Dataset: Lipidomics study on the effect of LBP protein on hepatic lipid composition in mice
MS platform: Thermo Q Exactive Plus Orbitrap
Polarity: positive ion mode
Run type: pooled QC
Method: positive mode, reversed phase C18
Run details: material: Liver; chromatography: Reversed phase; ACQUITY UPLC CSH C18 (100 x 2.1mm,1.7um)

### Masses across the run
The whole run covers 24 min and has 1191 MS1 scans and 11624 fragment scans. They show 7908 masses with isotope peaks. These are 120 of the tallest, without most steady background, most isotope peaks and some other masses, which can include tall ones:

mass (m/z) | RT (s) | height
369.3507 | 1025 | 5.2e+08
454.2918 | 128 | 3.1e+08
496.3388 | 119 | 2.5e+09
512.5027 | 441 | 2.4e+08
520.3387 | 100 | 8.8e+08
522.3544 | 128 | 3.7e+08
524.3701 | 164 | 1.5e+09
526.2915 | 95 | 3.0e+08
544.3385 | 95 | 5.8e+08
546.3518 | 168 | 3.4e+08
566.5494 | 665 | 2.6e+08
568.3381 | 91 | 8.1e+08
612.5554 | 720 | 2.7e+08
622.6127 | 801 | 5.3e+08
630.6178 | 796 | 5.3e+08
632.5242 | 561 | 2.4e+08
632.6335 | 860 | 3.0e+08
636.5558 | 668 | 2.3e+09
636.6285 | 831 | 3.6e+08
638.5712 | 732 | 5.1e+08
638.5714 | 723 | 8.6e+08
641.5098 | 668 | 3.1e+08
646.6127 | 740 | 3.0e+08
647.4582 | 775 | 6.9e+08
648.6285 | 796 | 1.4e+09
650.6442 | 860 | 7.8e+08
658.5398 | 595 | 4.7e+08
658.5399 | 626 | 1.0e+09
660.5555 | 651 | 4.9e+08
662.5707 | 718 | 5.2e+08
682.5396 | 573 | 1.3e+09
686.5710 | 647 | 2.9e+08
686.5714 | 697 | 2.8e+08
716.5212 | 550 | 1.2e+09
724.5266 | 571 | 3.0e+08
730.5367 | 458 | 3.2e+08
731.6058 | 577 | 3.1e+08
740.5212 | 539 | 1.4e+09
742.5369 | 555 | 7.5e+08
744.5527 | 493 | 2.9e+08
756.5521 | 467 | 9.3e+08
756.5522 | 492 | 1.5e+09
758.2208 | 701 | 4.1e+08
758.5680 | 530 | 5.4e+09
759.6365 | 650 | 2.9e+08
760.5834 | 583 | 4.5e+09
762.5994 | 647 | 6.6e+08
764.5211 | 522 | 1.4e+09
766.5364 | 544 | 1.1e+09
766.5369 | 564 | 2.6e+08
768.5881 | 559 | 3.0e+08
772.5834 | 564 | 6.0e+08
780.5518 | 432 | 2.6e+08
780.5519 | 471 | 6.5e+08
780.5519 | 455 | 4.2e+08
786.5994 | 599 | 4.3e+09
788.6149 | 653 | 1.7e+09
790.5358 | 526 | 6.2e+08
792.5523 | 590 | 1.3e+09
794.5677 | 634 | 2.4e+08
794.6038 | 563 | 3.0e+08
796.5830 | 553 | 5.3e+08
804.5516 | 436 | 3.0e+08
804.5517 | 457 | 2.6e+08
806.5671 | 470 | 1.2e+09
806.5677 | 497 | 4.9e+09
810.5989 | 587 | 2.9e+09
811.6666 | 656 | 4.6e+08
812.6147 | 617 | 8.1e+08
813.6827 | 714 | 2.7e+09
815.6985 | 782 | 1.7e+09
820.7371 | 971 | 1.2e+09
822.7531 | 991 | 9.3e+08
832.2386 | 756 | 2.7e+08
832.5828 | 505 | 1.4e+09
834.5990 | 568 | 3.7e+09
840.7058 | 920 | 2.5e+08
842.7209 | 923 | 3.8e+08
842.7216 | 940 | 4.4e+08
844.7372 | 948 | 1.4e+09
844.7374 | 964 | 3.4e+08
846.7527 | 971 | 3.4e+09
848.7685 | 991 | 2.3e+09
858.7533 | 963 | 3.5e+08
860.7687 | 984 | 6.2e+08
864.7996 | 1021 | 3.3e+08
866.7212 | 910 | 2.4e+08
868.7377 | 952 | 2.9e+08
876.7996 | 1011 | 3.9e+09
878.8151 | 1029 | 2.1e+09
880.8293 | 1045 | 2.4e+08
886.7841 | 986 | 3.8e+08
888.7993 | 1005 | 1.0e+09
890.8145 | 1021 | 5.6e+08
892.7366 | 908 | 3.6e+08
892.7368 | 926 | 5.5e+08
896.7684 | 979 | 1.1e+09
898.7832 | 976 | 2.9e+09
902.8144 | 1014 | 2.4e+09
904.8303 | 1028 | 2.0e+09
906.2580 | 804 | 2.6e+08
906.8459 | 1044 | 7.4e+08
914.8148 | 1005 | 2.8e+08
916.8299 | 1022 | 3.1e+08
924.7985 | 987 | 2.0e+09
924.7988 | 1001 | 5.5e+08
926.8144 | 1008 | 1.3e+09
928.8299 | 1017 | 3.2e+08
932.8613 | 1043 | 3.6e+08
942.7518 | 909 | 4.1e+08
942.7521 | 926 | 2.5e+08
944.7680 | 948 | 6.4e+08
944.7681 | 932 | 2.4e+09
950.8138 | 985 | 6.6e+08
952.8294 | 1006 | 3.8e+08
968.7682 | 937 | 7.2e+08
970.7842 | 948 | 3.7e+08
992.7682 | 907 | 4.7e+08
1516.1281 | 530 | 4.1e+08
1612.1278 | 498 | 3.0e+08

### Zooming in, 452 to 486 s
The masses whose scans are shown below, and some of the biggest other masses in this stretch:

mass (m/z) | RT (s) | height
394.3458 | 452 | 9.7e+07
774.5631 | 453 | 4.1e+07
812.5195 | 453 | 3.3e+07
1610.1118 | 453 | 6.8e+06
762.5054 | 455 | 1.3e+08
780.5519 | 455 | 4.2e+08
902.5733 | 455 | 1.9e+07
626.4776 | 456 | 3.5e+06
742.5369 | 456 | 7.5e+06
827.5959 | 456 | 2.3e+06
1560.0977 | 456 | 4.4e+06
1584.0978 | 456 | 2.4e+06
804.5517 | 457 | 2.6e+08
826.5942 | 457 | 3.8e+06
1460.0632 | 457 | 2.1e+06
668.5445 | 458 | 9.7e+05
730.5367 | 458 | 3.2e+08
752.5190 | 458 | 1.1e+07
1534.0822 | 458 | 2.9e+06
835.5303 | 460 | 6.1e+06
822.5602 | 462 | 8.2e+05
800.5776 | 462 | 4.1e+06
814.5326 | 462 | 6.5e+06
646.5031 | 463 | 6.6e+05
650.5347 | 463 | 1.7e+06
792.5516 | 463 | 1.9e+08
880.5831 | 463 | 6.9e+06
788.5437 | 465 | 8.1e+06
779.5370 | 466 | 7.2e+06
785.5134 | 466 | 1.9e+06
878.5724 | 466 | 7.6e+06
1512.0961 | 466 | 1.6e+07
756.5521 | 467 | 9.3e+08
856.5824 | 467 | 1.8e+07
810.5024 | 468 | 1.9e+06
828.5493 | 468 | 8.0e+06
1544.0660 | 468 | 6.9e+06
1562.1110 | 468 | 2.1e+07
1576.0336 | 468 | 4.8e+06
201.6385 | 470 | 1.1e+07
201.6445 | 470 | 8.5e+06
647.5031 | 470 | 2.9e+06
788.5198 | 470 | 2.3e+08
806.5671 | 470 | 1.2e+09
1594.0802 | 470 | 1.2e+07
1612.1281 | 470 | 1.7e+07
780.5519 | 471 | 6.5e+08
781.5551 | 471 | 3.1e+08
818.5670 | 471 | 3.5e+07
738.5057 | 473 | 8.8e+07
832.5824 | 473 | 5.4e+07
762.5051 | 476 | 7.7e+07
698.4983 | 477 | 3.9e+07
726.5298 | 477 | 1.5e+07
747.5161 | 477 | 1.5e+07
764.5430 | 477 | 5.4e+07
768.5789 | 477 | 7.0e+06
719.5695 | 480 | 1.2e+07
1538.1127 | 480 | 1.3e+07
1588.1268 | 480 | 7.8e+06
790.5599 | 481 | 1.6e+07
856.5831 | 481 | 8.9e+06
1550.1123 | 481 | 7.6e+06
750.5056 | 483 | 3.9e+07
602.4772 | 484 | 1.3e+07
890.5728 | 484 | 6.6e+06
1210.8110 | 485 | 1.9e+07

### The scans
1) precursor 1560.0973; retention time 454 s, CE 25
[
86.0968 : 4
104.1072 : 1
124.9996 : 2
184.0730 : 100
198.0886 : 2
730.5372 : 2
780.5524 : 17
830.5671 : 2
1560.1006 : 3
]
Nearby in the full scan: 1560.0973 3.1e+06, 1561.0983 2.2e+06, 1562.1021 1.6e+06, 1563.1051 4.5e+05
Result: Lipid PC 36:5 (C44H78NO8P, [2M+H]+); chains and positions are not fixed. Another ion of the same compound would help confirm this.
Peak formulas, by exact mass:
  m/z 184.0730 C5H15NO4P+
  m/z 1560.1006 C88H157N2O16P2+ (precursor)

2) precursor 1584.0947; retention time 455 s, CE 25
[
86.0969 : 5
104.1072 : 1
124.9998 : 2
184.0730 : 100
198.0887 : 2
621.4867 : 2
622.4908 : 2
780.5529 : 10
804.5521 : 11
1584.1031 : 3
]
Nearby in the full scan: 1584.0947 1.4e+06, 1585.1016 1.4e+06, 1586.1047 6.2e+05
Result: Tentative composition C90H157N2O16P2+.
Peak formulas, by exact mass:
  m/z 86.0969 C5H12N+
  m/z 184.0730 C5H15NO4P+
  m/z 1584.1031 C90H157N2O16P2+ (precursor)

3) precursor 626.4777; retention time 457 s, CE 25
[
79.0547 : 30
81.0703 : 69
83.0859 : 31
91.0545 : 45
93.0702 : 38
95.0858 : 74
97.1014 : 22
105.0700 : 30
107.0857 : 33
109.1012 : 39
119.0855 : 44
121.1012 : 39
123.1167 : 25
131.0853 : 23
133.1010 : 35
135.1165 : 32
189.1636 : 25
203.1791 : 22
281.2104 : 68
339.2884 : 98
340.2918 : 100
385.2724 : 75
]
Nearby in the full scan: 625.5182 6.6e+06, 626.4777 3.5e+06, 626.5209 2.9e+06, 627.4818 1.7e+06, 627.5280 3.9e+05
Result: Fragments with one fitting formula: 135.1165 C10H15+, 133.1010 C10H13+, 131.0853 C10H11+, 123.1167 C9H15+, 121.1012 C9H13+, 119.0855 C9H11+, 109.1012 C8H13+, 107.0857 C8H11+, 105.0700 C8H9+, 97.1014 C7H13+, 95.0858 C7H11+, 93.0702 C7H9+, 91.0545 C7H7+, 83.0859 C6H11+, 81.0703 C6H9+, 79.0547 C6H7+. Possible markers: 91.0545 (benzyl or tropylium).

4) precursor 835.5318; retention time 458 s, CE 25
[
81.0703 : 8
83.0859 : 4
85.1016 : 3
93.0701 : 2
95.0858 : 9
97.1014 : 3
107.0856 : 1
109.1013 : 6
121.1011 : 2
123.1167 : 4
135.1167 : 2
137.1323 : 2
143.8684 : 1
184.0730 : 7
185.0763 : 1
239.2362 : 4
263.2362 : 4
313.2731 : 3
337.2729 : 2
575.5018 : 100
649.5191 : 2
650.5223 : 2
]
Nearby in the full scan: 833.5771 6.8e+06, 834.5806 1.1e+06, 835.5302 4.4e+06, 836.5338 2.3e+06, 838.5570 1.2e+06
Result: Composition C43H80O13P+; not identified further.

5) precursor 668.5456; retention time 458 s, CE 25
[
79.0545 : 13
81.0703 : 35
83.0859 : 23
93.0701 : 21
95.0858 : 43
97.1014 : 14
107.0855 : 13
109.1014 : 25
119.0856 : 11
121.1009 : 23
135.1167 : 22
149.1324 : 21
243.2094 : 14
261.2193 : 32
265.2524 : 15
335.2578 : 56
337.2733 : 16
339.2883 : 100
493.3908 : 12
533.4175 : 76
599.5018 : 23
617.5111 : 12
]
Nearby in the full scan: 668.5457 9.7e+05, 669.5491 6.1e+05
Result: Tentative composition C39H74NO7+.
Peak formulas, by exact mass:
  m/z 79.0545 C6H7+
  m/z 81.0703 C6H9+
  m/z 83.0859 C6H11+
  m/z 93.0701 C7H9+
  m/z 95.0858 C7H11+
  m/z 97.1014 C7H13+
  m/z 107.0855 C8H11+
  m/z 109.1014 C8H13+
  m/z 119.0856 C9H11+
  m/z 121.1009 C9H13+
  m/z 135.1167 C10H15+
  m/z 149.1324 C11H17+
  m/z 265.2524 C18H33O+
  m/z 335.2578 C21H35O3+
  m/z 337.2733 C21H37O3+
  m/z 493.3908 C30H53O5+

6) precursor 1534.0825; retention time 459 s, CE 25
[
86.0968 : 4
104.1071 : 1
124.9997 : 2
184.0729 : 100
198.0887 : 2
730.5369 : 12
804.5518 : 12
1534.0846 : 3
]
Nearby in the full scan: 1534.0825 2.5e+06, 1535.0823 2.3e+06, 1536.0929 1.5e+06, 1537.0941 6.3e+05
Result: Tentatively PE-NMe(16:0/20:3(8Z,11Z,14Z)), CCCCCC=CCC=CCC=CCCCCCCC(=O)OC(COC(=O)CCCCCCCCCCCCCCC)COP(=O)(O)OCCNC or a related isomer (C42H78NO8P, [2M+Na]+). Another ion of the same compound would help confirm this.
Peak formulas, by exact mass:
  m/z 86.0968 C5H12N+
  m/z 1534.0846 C84H156N2NaO16P2+ (precursor)

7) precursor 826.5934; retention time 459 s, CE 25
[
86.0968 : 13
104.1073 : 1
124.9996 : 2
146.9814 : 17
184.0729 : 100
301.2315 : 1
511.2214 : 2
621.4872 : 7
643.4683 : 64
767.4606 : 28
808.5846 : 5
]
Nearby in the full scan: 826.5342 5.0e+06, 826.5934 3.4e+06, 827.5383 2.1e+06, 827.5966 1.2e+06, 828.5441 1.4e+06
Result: Probably PC 38:4;O, C46H84NO9P, as [M+H]+. The spectrum may be mixed.
Peak formulas, by exact mass:
  m/z 86.0968 C5H12N+
  m/z 184.0729 C5H15NO4P+
  m/z 621.4872 C34H70O7P+
  m/z 643.4683 C36H68O7P+
  m/z 808.5846 C46H83NO8P+ loss of H2O

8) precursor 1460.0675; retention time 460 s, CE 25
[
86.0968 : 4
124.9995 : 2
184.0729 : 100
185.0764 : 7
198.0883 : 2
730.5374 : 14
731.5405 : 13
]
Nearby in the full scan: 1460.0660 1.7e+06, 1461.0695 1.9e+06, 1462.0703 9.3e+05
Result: Probably PC 32:2, C40H76NO8P, as [2M+H]+. Another ion of the same compound would help confirm this.
Peak formulas, by exact mass:
  m/z 184.0729 C5H15NO4P+

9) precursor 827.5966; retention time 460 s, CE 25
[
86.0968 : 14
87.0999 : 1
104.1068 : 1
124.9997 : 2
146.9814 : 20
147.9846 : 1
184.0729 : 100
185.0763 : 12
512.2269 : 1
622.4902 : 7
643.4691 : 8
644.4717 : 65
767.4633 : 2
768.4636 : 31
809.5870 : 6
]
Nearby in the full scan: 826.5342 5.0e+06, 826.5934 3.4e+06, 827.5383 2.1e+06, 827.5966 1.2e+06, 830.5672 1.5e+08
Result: Tentative composition C46H85NO9P+. What was isolated is the M+1 isotope of that ion. The spectrum may be mixed.

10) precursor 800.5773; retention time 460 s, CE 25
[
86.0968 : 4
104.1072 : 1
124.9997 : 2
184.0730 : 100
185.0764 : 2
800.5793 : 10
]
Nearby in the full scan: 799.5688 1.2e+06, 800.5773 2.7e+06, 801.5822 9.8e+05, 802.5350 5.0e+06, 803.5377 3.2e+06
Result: Tentative composition C44H83NO9P+.
Peak formulas, by exact mass:
  m/z 86.0968 C5H12N+
  m/z 184.0730 C5H15NO4P+
  m/z 800.5793 C44H83NO9P+ (precursor)

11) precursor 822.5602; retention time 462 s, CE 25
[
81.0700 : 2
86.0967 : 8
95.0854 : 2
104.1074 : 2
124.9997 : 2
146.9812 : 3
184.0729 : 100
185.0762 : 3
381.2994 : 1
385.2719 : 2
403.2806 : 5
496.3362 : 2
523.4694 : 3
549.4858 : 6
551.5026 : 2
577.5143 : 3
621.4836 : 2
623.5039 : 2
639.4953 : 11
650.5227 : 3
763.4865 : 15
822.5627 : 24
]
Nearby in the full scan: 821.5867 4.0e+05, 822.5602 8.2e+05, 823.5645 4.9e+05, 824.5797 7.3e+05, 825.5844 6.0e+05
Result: Tentative composition C44H82NNaO9P+. Another ion of the same compound would help confirm this.
Peak formulas, by exact mass:
  m/z 86.0967 C5H12N+
  m/z 549.4858 C33H66NaO4+
  m/z 822.5627 C44H82NNaO9P+ (precursor)

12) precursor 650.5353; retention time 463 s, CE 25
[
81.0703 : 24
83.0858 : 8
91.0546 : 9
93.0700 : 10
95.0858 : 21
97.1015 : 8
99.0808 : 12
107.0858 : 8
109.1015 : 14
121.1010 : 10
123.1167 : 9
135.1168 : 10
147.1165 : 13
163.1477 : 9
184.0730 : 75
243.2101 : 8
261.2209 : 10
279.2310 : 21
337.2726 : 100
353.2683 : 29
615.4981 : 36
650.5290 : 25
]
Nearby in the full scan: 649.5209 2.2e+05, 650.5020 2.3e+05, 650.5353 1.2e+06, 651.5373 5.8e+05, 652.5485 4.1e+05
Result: Fragments with one fitting formula: 147.1165 C11H15+, 135.1168 C10H15+, 123.1167 C9H15+, 121.1010 C9H13+, 109.1015 C8H13+, 107.0858 C8H11+, 99.0808 C6H11O+, 97.1015 C7H13+, 95.0858 C7H11+, 93.0700 C7H9+, 91.0546 C7H7+, 83.0858 C6H11+, 81.0703 C6H9+.

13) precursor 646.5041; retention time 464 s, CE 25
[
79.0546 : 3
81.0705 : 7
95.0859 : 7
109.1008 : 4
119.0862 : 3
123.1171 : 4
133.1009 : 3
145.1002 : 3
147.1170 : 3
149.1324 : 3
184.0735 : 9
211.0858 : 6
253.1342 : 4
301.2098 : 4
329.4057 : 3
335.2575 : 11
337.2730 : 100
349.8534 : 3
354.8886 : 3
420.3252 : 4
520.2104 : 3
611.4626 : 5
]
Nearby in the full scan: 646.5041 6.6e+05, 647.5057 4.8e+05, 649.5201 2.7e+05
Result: Fragments with one fitting formula: 95.0859 C7H11+, 81.0705 C6H9+.

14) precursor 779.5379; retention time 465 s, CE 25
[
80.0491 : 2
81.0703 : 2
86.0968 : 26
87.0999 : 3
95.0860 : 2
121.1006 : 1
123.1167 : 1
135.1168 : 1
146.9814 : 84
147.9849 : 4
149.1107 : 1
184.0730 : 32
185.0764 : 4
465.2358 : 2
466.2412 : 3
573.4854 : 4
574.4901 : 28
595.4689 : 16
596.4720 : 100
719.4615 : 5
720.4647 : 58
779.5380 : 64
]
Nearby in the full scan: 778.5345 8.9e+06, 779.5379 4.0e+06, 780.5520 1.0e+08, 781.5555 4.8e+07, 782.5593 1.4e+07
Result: Probably PC 34:3, C42H78NO8P, as [M+Na]+. What was isolated is the M+1 isotope of that ion.

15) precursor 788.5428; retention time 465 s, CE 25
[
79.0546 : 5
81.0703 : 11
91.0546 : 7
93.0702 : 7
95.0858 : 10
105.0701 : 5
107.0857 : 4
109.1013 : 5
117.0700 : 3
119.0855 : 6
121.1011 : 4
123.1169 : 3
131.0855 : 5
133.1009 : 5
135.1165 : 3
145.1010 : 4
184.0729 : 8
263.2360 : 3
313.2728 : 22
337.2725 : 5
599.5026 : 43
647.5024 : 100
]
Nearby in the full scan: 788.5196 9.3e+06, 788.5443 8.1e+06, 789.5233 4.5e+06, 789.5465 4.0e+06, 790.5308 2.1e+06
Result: Tentative composition C42H79NO10P+. The spectrum may be mixed.
Peak formulas, by exact mass:
  m/z 79.0546 C6H7+
  m/z 81.0703 C6H9+
  m/z 91.0546 C7H7+
  m/z 93.0702 C7H9+
  m/z 95.0858 C7H11+
  m/z 105.0701 C8H9+
  m/z 107.0857 C8H11+
  m/z 109.1013 C8H13+
  m/z 119.0855 C9H11+
  m/z 121.1011 C9H13+
  m/z 131.0855 C10H11+
  m/z 133.1009 C10H13+
  m/z 184.0729 C5H15NO4P+
  m/z 599.5026 C39H67O4+
  m/z 647.5024 C36H72O7P+

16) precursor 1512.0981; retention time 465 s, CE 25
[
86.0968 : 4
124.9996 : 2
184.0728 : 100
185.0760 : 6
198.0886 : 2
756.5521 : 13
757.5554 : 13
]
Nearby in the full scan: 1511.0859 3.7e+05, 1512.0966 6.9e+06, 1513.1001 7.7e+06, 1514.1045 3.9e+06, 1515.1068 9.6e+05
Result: Probably PC 34:3, C42H78NO8P, as [2M+H]+. Another ion of the same compound would help confirm this.
Peak formulas, by exact mass:
  m/z 184.0728 C5H15NO4P+

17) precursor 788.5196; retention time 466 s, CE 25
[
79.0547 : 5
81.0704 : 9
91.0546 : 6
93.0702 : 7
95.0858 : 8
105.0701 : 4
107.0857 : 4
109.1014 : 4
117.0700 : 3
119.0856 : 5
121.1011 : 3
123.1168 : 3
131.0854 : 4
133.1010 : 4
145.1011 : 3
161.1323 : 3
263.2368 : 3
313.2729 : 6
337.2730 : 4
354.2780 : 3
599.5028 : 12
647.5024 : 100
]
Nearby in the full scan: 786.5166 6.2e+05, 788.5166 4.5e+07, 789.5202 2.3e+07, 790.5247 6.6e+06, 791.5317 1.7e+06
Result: Level 3: PE 40:8 | C45H74NO8P | [M+H]+. Only the total of carbons and double bonds is known.
Peak formulas, by exact mass:
  m/z 79.0547 C6H7+
  m/z 81.0704 C6H9+
  m/z 91.0546 C7H7+
  m/z 93.0702 C7H9+
  m/z 95.0858 C7H11+
  m/z 109.1014 C8H13+
  m/z 119.0856 C9H11+
  m/z 131.0854 C10H11+
  m/z 599.5028 C39H67O4+

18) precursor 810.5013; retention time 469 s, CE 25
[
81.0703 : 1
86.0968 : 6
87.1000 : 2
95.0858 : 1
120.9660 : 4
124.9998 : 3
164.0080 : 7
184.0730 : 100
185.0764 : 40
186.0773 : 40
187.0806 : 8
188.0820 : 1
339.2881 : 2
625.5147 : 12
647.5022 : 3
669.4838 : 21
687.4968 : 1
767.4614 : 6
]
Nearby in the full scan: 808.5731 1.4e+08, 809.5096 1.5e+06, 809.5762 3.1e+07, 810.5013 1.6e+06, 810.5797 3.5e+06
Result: Appears at about the same time as scan 17, and the two masses fit one molecule, C45H74NO8P, as [M+H]+ there and [M+Na]+ here. So this ion is probably C45H74NNaO8P+.
Peak formulas, by exact mass:
  m/z 86.0968 C5H12N+
  m/z 164.0080 C2H8NNaO4P+
  m/z 186.0773 C8H12NO4+
  m/z 767.4614 C43H69NaO8P+ loss of C2H5N

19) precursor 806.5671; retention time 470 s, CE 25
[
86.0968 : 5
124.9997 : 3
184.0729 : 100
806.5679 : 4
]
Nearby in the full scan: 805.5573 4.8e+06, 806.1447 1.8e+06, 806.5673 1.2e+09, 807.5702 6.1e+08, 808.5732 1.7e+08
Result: Lipid PC 38:6 (C46H80NO8P, [M+H]+); chains and positions are not fixed.
Peak formulas, by exact mass:
  m/z 86.0968 C5H12N+
  m/z 184.0729 C5H15NO4P+
  m/z 806.5679 C46H81NO8P+ (precursor)

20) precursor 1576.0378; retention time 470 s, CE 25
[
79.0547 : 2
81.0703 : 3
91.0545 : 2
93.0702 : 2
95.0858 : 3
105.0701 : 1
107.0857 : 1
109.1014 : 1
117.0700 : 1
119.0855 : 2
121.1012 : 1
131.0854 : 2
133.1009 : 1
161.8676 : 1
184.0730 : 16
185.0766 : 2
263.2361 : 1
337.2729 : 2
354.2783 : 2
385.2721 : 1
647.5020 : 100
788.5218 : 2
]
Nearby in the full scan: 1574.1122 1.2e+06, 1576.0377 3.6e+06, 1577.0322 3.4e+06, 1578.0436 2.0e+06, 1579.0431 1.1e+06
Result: Comes out with scan 17, and together they fit one molecule, C45H74NO8P, as [M+H]+ there and [2M+H]+ here. That would make the ion C90H149N2O16P2+.

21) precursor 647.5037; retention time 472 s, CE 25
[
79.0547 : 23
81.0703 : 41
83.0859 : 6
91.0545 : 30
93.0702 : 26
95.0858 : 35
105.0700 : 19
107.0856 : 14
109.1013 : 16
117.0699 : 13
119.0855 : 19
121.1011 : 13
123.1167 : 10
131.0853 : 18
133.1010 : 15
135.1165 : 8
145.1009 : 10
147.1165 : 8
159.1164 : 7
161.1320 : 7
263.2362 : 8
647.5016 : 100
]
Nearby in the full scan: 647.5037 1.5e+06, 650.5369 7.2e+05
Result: C43H67O4+; most likely C43H68O5 as [M+H-H2O]+. No structure assigned.
Peak formulas, by exact mass:
  m/z 79.0547 C6H7+
  m/z 81.0703 C6H9+
  m/z 83.0859 C6H11+
  m/z 91.0545 C7H7+
  m/z 93.0702 C7H9+
  m/z 95.0858 C7H11+
  m/z 105.0700 C8H9+
  m/z 107.0856 C8H11+
  m/z 109.1013 C8H13+
  m/z 117.0699 C9H9+
  m/z 119.0855 C9H11+
  m/z 121.1011 C9H13+
  m/z 123.1167 C9H15+
  m/z 131.0853 C10H11+
  m/z 133.1010 C10H13+
  m/z 135.1165 C10H15+
  m/z 145.1009 C11H13+
  m/z 147.1165 C11H15+
  m/z 159.1164 C12H15+
  m/z 161.1320 C12H17+
  m/z 647.5016 C43H67O4+ (precursor)

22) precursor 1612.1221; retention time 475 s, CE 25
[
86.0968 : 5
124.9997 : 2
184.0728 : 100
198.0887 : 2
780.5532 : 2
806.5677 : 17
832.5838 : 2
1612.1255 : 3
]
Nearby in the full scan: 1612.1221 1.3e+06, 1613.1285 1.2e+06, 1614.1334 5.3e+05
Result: Comes out with scan 19, and the two masses fit one molecule, C46H80NO8P, as [M+H]+ there and [2M+H]+ here. Probably PC 38:6, C46H80NO8P, as [2M+H]+. Another ion of the same compound would help confirm this.
Peak formulas, by exact mass:
  m/z 86.0968 C5H12N+
  m/z 184.0728 C5H15NO4P+
  m/z 1612.1255 C92H161N2O16P2+ (precursor)

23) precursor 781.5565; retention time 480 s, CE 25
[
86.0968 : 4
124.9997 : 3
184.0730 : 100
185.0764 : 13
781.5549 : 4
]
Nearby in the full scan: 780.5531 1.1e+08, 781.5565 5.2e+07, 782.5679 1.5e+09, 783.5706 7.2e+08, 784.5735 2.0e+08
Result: Lipid PC 36:5 (C44H78NO8P, [M+H]+); chains and positions are not fixed. What was isolated is the M+1 isotope of that ion.

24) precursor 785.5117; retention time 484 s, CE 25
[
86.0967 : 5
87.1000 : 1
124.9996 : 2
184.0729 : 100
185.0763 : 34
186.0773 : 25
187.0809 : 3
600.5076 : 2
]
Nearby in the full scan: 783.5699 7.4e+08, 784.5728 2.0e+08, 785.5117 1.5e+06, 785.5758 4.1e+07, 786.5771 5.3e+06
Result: Probably PS 36:4, C42H74NO10P, as [M+H]+. What was isolated is the M+1 isotope of that ion. The spectrum may be mixed.

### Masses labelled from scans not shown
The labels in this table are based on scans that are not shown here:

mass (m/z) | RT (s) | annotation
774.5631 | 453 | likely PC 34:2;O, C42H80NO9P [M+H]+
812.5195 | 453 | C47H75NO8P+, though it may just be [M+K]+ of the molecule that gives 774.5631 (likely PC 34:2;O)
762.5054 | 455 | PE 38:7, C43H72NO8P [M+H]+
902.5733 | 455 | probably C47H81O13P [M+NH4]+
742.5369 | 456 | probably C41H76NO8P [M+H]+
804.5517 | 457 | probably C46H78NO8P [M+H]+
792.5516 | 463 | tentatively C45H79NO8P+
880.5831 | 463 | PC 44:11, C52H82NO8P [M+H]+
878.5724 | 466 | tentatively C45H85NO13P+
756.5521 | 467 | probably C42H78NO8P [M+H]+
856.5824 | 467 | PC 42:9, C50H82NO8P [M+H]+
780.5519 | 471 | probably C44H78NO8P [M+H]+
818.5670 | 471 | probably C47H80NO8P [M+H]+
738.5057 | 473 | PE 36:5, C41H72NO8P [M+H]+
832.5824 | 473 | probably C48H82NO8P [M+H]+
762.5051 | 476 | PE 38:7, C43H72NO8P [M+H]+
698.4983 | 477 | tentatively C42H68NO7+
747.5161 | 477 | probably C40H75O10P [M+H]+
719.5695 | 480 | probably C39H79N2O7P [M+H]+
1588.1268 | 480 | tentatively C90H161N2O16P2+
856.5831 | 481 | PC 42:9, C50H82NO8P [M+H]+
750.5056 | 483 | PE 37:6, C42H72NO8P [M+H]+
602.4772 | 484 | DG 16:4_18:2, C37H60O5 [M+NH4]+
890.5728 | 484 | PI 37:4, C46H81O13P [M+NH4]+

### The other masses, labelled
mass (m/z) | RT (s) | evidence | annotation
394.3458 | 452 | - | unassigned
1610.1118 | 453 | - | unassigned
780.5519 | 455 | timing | probably [M+H]+ of the molecule that gives 1560.0977 (likely PC 36:5)
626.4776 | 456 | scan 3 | unassigned
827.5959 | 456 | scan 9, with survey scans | probably an isotope peak of 826.5942
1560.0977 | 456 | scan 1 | likely PC 36:5, C44H78NO8P [2M+H]+
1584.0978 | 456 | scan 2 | tentatively C90H157N2O16P2+
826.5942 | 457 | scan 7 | likely PC 38:4;O, C46H84NO9P [M+H]+ (the spectrum may be mixed)
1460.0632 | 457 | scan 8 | likely PC 32:2, C40H76NO8P [2M+H]+
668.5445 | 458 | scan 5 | tentatively C39H74NO7+
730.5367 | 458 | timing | probably [M+H]+ of the molecule that gives 1460.0632 (likely PC 32:2)
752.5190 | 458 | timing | probably [M+Na]+ of the molecule that gives 1460.0632 (likely PC 32:2)
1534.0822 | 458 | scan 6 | tentatively PE-NMe(16:0/20:3(8Z,11Z,14Z)) or an isomer, C42H78NO8P [2M+Na]+
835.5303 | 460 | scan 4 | probably C43H80O13P+
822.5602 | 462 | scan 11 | tentatively C44H82NNaO9P+
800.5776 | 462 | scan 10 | tentatively C44H83NO9P+
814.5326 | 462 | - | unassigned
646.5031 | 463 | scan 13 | unassigned
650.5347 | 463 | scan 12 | unassigned
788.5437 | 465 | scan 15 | tentatively C42H79NO10P+ (the spectrum may be mixed)
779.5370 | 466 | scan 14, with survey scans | probably an isotope peak of 778.5338
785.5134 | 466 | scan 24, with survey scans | probably an isotope peak of 784.5105
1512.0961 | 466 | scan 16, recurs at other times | likely PC 34:3, C42H78NO8P [2M+H]+ (perhaps background, or a peak's tail)
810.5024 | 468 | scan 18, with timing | probably [M+Na]+ of the molecule that gives 788.5198 (PE 40:8)
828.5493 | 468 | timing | probably [M+Na]+ of the molecule that gives 806.5671 (PC 38:6)
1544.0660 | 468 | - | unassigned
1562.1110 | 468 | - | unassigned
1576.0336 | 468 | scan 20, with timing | probably [2M+H]+ of the molecule that gives 788.5198 (PE 40:8)
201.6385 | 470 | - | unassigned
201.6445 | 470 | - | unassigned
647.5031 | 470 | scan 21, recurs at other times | probably C43H68O5 [M+H-H2O]+ (perhaps background, or a peak's tail)
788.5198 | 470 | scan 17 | PE 40:8, C45H74NO8P [M+H]+
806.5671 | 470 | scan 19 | PC 38:6, C46H80NO8P [M+H]+
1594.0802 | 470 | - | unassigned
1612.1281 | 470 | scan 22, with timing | probably [2M+H]+ of the molecule that gives 806.5671 (PC 38:6)
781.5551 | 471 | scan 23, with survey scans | probably an isotope peak of 780.5519
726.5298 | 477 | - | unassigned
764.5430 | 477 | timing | probably [M+NH4]+ of the molecule that gives 747.5161 (C40H75O10P)
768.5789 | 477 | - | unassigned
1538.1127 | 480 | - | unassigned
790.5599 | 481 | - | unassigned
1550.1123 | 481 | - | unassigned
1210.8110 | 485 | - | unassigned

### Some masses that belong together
- At 456 s, 2 masses probably come from one molecule, likely PC 36:5 (C44H78NO8P): 1560.0977 [2M+H]+ and 780.5519 [M+H]+.
- At 457 s, 3 masses probably come from one molecule, likely PC 32:2 (C40H76NO8P): 1460.0632 [2M+H]+, 730.5367 [M+H]+ and 752.5190 [M+Na]+.
- At 470 s, 3 masses probably come from one molecule, PC 38:6 (C46H80NO8P): 806.5671 [M+H]+, 828.5493 [M+Na]+ and 1612.1281 [2M+H]+.
- At 470 s, 3 masses probably come from one molecule, PE 40:8 (C45H74NO8P): 788.5198 [M+H]+, 810.5024 [M+Na]+ and 1576.0336 [2M+H]+.
- At 477 s, 2 masses probably come from one molecule, C40H75O10P: 747.5161 [M+H]+ and 764.5430 [M+NH4]+.